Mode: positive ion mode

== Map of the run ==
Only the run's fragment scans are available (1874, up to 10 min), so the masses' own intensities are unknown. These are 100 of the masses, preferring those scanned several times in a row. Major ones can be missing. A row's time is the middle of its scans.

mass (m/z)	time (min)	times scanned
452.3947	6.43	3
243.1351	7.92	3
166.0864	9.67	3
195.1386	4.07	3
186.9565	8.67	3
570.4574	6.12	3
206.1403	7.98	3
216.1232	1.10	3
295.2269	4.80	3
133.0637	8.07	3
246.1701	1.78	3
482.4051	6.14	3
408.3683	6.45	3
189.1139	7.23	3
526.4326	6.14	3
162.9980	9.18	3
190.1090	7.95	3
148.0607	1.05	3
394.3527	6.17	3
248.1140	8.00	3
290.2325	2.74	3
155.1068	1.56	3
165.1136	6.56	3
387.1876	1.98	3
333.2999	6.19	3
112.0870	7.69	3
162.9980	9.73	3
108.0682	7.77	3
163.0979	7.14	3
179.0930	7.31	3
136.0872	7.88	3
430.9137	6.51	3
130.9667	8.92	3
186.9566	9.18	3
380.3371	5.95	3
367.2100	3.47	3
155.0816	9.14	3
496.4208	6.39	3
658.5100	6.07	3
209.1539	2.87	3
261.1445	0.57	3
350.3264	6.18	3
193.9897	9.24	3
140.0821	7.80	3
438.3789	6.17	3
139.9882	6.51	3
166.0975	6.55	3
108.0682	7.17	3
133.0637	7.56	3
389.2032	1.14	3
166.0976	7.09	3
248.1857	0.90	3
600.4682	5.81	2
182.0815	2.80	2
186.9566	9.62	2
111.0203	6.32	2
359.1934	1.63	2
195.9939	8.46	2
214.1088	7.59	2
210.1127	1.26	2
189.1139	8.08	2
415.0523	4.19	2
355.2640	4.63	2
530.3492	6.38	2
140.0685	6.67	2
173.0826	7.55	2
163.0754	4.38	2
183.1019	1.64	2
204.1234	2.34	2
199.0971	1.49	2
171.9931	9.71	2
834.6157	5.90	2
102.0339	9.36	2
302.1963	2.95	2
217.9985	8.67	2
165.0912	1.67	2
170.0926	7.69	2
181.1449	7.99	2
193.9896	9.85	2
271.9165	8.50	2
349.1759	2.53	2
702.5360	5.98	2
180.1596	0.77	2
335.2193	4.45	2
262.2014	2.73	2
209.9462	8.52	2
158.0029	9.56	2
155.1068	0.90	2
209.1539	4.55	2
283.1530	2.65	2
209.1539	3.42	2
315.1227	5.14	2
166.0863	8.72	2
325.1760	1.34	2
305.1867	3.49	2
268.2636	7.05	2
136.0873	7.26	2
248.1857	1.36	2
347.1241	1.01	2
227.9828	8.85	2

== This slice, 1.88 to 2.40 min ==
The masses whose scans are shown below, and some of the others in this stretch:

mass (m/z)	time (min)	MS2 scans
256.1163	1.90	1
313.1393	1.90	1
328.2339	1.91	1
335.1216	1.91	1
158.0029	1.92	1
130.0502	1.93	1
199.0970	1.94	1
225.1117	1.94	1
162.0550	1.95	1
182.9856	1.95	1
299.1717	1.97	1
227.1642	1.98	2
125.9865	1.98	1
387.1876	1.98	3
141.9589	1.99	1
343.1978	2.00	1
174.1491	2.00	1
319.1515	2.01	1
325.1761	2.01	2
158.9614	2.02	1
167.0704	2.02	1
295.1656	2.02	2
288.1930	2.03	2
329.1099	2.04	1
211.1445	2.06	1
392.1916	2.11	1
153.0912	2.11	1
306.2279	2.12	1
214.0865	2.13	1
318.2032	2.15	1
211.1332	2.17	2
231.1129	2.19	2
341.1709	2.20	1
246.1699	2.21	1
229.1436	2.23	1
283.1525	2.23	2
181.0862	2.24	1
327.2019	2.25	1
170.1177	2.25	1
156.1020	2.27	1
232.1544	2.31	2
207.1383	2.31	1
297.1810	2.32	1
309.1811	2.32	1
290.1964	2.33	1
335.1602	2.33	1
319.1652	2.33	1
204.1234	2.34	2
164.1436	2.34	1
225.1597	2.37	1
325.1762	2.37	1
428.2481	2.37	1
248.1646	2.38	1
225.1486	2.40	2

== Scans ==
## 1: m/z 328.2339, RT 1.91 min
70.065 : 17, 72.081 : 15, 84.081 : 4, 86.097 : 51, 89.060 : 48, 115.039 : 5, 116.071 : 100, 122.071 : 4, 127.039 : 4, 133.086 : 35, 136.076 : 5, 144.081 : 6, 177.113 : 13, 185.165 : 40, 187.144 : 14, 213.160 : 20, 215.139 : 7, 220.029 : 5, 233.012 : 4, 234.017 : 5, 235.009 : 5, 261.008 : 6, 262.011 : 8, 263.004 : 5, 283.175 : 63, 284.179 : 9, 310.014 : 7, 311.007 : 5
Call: Mass differences fit C2H7N to 283.175. Best ion formula, uncertain: C14H34NO7+. This scan alone may not settle the call.

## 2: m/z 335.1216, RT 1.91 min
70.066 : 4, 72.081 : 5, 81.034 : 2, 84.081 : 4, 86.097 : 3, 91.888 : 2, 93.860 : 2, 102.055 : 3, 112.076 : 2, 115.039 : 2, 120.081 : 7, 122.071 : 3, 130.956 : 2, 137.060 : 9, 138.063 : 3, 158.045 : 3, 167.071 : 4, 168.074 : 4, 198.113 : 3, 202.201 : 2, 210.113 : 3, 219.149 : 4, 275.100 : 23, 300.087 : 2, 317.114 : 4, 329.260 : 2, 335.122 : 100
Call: Mass differences fit C2H4O2 to 275.100. Best ion formula, uncertain: C14H20N2NaO6+. This scan alone may not settle the call.

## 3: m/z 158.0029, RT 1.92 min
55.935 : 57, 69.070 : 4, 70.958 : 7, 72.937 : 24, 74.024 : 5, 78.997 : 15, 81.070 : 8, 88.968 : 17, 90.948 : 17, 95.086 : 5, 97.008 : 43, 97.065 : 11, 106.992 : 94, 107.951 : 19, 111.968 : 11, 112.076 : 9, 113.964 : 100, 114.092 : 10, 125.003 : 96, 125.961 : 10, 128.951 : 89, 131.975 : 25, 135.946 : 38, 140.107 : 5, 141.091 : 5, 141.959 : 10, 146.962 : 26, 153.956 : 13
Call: Probably not a sample metabolite as such: iron adduct ion, FeC5H10O2+.

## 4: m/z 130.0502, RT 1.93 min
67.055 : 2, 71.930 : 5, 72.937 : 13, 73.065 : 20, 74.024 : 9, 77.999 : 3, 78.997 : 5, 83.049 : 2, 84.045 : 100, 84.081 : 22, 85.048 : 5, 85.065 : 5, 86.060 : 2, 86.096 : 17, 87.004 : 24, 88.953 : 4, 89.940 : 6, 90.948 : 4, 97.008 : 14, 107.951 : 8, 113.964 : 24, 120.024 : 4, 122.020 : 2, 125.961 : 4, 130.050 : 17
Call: Mass differences fit CH2O2 to 84.045. Likely formula C5H7NO3 ([M+H]+, ion C5H8NO3+).

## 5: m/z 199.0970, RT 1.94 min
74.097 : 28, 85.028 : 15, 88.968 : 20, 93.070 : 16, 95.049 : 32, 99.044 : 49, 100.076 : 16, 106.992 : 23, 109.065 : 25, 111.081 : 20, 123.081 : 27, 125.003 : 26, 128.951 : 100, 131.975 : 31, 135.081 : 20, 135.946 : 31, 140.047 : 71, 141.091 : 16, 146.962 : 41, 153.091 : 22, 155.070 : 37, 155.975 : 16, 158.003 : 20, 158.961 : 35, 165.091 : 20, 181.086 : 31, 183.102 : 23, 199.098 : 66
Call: Mass differences fit H2O to 181.086, CH2O2 to 153.091, CH2O2 + H2O to 135.081. Fragments with one fitting formula: 155.070 C8H11O3+, 123.081 C8H11O+, 109.065 C7H9O+, 99.044 C5H7O2+, 95.049 C6H7O+.

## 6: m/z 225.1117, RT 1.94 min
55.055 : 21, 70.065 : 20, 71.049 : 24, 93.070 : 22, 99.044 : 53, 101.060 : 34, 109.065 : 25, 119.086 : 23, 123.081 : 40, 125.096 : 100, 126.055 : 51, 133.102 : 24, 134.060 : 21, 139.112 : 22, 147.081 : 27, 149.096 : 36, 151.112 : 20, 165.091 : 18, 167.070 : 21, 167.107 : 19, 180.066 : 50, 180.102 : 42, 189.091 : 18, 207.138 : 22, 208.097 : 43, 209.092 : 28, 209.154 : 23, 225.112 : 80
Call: Mass differences fit 2 H2O to 189.091, C2H2O3 to 151.112, C3H2O3 to 139.112, C5H8O4 to 93.070. Fragments with one fitting formula: 149.096 C10H13O+, 125.096 C8H13O+, 123.081 C8H11O+, 101.060 C5H9O2+, 99.044 C5H7O2+.

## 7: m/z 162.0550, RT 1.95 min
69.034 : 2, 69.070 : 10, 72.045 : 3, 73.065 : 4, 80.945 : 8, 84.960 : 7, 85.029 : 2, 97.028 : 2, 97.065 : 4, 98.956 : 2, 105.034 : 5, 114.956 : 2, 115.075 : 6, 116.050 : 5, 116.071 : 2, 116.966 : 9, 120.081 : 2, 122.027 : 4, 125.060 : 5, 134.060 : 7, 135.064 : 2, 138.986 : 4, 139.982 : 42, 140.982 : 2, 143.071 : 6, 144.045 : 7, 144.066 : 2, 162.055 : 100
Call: Mass differences fit H2O to 144.045, CO to 134.060, CH2O2 to 116.050. Best ion formula, uncertain: C9H8NO2+.

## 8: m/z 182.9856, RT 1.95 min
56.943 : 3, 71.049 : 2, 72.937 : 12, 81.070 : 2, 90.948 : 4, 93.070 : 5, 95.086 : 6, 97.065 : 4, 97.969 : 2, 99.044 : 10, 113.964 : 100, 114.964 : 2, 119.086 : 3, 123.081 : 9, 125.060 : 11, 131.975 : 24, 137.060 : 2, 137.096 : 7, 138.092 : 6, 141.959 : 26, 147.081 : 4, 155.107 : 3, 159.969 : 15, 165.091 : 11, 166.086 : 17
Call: Probably not a sample metabolite as such: iron adduct ion, FeC5H7N2O2+.

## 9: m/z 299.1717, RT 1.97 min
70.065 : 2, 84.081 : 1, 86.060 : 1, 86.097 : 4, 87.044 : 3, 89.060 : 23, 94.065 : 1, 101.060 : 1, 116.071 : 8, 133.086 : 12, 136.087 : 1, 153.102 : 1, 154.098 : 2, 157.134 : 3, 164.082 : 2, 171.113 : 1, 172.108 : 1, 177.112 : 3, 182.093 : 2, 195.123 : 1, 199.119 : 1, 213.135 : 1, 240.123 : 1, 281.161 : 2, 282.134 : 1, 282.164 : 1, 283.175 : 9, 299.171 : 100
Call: Best ion formula, uncertain: C13H23N4O4+. This spectrum alone may not be enough to confirm it.

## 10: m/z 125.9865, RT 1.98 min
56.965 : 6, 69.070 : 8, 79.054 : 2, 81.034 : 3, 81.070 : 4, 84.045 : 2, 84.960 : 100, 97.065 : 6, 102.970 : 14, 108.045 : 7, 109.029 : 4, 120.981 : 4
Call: Probably not a sample metabolite as such: calcium adduct ion, CaC3H4NO2+.

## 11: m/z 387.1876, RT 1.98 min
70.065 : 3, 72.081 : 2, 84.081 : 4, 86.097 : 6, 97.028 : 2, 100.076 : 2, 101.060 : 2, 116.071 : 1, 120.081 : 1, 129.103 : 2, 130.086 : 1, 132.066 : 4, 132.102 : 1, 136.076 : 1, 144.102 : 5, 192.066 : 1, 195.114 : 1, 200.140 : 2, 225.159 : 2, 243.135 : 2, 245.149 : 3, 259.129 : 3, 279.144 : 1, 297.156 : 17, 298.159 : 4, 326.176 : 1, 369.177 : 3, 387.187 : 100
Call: Mass differences fit H2O to 369.177. Best ion formula, uncertain: C16H27N4O7+.

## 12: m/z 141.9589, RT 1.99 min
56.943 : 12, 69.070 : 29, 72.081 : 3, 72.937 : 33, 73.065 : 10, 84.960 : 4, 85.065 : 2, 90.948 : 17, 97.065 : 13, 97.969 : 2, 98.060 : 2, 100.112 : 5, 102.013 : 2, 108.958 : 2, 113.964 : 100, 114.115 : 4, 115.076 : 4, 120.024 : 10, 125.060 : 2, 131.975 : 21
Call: Likely inorganic or metal-containing ion.

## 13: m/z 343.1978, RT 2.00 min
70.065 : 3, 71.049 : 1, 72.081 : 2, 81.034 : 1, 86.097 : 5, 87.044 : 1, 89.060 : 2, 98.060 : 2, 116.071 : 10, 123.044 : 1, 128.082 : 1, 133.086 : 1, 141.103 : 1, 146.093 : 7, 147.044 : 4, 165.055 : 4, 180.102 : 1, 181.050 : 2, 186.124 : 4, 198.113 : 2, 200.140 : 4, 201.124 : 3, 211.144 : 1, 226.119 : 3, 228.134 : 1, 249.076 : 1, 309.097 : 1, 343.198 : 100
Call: Likely formula C15H26N4O5 ([M+H]+, ion C15H27N4O5+).

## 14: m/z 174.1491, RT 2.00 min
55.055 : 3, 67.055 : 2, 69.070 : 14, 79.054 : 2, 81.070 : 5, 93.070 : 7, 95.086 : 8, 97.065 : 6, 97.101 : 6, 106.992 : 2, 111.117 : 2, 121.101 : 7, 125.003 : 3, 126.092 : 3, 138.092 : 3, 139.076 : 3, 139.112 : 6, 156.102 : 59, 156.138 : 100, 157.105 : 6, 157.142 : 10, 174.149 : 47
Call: Mass differences fit H2O to 156.138. [M+H]+ of C9H19NO2; best candidate, uncertain: 9-aminononanoic acid, NCCCCCCCCC(=O)O.
Ranked candidates for C9H19NO2 [M+H]+: 9-aminononanoic acid, NCCCCCCCCC(=O)O: 0.66; not listed: 0.34

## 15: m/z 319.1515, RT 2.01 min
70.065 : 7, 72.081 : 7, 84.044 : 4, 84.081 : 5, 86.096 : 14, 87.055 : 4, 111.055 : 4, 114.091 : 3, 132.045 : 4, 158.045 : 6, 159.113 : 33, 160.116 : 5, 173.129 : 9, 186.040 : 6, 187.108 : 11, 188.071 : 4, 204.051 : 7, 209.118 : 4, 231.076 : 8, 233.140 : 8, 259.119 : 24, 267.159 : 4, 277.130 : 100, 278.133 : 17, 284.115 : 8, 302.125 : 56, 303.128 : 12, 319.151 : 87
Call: Mass differences fit NH3 to 302.125. Best ion formula, uncertain: C14H19N6O3+. This scan alone may not settle the call.

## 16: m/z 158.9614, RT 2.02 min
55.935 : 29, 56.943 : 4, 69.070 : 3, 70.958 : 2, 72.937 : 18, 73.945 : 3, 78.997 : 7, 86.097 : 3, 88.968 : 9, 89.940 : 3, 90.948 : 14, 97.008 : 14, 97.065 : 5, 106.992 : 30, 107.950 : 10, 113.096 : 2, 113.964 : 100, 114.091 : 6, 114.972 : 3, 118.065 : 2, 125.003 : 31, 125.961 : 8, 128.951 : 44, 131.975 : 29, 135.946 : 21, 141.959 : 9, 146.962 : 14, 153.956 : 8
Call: Likely salt cluster ion.

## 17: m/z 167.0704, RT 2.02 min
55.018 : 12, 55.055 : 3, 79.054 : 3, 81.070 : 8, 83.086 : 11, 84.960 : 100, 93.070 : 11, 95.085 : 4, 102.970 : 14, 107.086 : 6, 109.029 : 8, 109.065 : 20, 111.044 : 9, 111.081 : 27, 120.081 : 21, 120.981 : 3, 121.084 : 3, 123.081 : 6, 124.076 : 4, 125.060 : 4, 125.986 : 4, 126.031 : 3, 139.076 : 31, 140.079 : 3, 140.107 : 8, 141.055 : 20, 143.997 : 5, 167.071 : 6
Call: Mass differences fit CO to 139.076, C2H2O3 to 93.070. Fragments with one fitting formula: 141.055 C7H9O3+, 139.076 C8H11O2+, 111.081 C7H11O+, 109.065 C7H9O+, 55.018 C3H3O+.

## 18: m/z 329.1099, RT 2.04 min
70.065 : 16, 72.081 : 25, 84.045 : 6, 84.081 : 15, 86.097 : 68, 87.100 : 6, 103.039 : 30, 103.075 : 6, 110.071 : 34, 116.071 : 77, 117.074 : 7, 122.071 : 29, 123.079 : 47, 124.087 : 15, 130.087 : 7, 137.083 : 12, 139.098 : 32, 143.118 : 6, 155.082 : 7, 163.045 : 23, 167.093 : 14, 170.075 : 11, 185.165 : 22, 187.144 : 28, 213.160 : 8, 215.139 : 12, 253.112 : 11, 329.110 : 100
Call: Fragments with one fitting formula: 139.098 C6H11N4+, 116.071 C5H10NO2+, 110.071 C5H8N3+, 103.039 C4H7O3+, 86.097 C5H12N+. Often a marker: 110.071 (histidine immonium), 86.097 (leucine or isoleucine immonium); isomers are possible.

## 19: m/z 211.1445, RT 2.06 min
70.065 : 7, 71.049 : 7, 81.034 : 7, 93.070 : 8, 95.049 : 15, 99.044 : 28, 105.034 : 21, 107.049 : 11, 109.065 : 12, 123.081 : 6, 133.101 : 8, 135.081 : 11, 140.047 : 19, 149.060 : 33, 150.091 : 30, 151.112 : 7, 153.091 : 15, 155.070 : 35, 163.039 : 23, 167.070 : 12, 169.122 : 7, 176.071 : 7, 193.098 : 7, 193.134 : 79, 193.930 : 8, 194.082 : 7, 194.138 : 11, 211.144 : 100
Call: Mass differences fit H2O to 193.134. Likely formula C11H18N2O2 ([M+H]+, ion C11H19N2O2+).
Ranked candidates for C11H18N2O2 [M+H]+: 8-(1H-imidazol-5-yl)octanoic acid, O=C(O)CCCCCCCc1cnc[nH]1: 0.35; not listed: 0.65

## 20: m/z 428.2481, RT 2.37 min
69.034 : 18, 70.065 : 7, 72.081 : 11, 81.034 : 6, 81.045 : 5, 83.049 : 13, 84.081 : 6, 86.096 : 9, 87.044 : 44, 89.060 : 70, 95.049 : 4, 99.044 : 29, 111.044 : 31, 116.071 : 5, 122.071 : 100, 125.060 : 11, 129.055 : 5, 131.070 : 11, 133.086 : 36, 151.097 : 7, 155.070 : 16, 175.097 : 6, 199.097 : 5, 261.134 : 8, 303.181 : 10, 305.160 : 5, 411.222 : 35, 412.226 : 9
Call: Mass differences fit NH3 to 411.222. Likely formula C18H34O10 ([M+NH4]+, ion C18H38NO10+).
Ranked candidates for C18H34O10 [M+NH4]+: OCCOCCOCCOC1COC2C(OCCOCCOCCO)COC12 (in silico): 0.15; not listed: 0.85

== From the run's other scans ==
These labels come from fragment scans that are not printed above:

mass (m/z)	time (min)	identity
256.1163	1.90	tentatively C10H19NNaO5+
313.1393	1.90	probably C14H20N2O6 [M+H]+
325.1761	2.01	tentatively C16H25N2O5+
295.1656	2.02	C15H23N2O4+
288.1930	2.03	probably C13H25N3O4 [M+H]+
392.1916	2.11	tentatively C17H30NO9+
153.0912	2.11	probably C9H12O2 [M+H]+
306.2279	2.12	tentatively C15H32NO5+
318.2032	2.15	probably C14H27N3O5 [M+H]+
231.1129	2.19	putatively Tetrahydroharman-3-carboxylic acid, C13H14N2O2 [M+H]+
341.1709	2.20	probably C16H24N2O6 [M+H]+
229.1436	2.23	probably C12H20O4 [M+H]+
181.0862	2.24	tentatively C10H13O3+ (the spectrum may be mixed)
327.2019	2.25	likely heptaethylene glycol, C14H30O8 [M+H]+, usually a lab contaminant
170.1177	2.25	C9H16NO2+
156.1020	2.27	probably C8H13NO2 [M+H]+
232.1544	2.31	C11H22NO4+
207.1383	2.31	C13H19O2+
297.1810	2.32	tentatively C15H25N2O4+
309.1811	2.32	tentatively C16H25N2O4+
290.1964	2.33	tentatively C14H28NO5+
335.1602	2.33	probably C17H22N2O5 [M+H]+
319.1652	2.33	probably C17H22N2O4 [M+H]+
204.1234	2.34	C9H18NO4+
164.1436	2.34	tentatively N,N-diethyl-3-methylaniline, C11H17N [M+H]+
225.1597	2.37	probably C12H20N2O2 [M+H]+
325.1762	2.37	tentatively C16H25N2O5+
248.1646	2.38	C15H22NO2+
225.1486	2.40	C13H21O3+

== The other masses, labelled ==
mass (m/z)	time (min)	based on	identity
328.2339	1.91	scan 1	tentatively C14H34NO7+
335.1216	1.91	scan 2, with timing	probably [M+Na]+ of the molecule that gives 313.1393 (C14H20N2O6)
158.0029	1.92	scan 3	probably an iron adduct ion
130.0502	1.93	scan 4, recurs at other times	probably C5H7NO3 [M+H]+ (perhaps background, or a peak's tail)
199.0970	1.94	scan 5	not assigned
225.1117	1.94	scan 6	not assigned
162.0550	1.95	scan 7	tentatively C9H8NO2+
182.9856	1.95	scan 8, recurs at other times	probably an iron adduct ion (perhaps background, or a peak's tail)
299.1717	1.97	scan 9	tentatively C13H23N4O4+
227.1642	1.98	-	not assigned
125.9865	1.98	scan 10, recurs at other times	probably a calcium adduct ion (perhaps background, or a peak's tail)
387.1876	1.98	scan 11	tentatively C16H27N4O7+
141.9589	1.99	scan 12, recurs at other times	probably an inorganic or metal-containing ion (perhaps background, or a peak's tail)
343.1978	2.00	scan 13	probably C15H26N4O5 [M+H]+
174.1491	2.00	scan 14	tentatively 9-aminononanoic acid, C9H19NO2 [M+H]+
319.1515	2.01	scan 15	tentatively C14H19N6O3+
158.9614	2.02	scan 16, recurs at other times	probably a salt cluster ion (perhaps background, or a peak's tail)
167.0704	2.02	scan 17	not assigned
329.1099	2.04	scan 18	not assigned
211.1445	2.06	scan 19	probably C11H18N2O2 [M+H]+
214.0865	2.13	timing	probably [M+H-NH3]+ of the molecule that gives 231.1129 (putatively Tetrahydroharman-3-carboxylic acid)
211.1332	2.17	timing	probably [M+H-H2O]+ of the molecule that gives 229.1436 (C12H20O4)
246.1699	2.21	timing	probably [M+NH4]+ of the molecule that gives 229.1436 (C12H20O4)
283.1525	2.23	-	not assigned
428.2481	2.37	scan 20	probably C18H34O10 [M+NH4]+, in a PEG-type series, so probably a contaminant

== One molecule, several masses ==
- At 1.90 min, 2 masses probably come from one molecule, C14H20N2O6: 313.1393 [M+H]+ and 335.1216 [M+Na]+.
- At 2.19 min, 2 masses probably come from one molecule, putatively Tetrahydroharman-3-carboxylic acid (C13H14N2O2): 231.1129 [M+H]+ and 214.0865 [M+H-NH3]+.
- At 2.23 min, 3 masses probably come from one molecule, C12H20O4: 229.1436 [M+H]+, 246.1699 [M+NH4]+ and 211.1332 [M+H-H2O]+.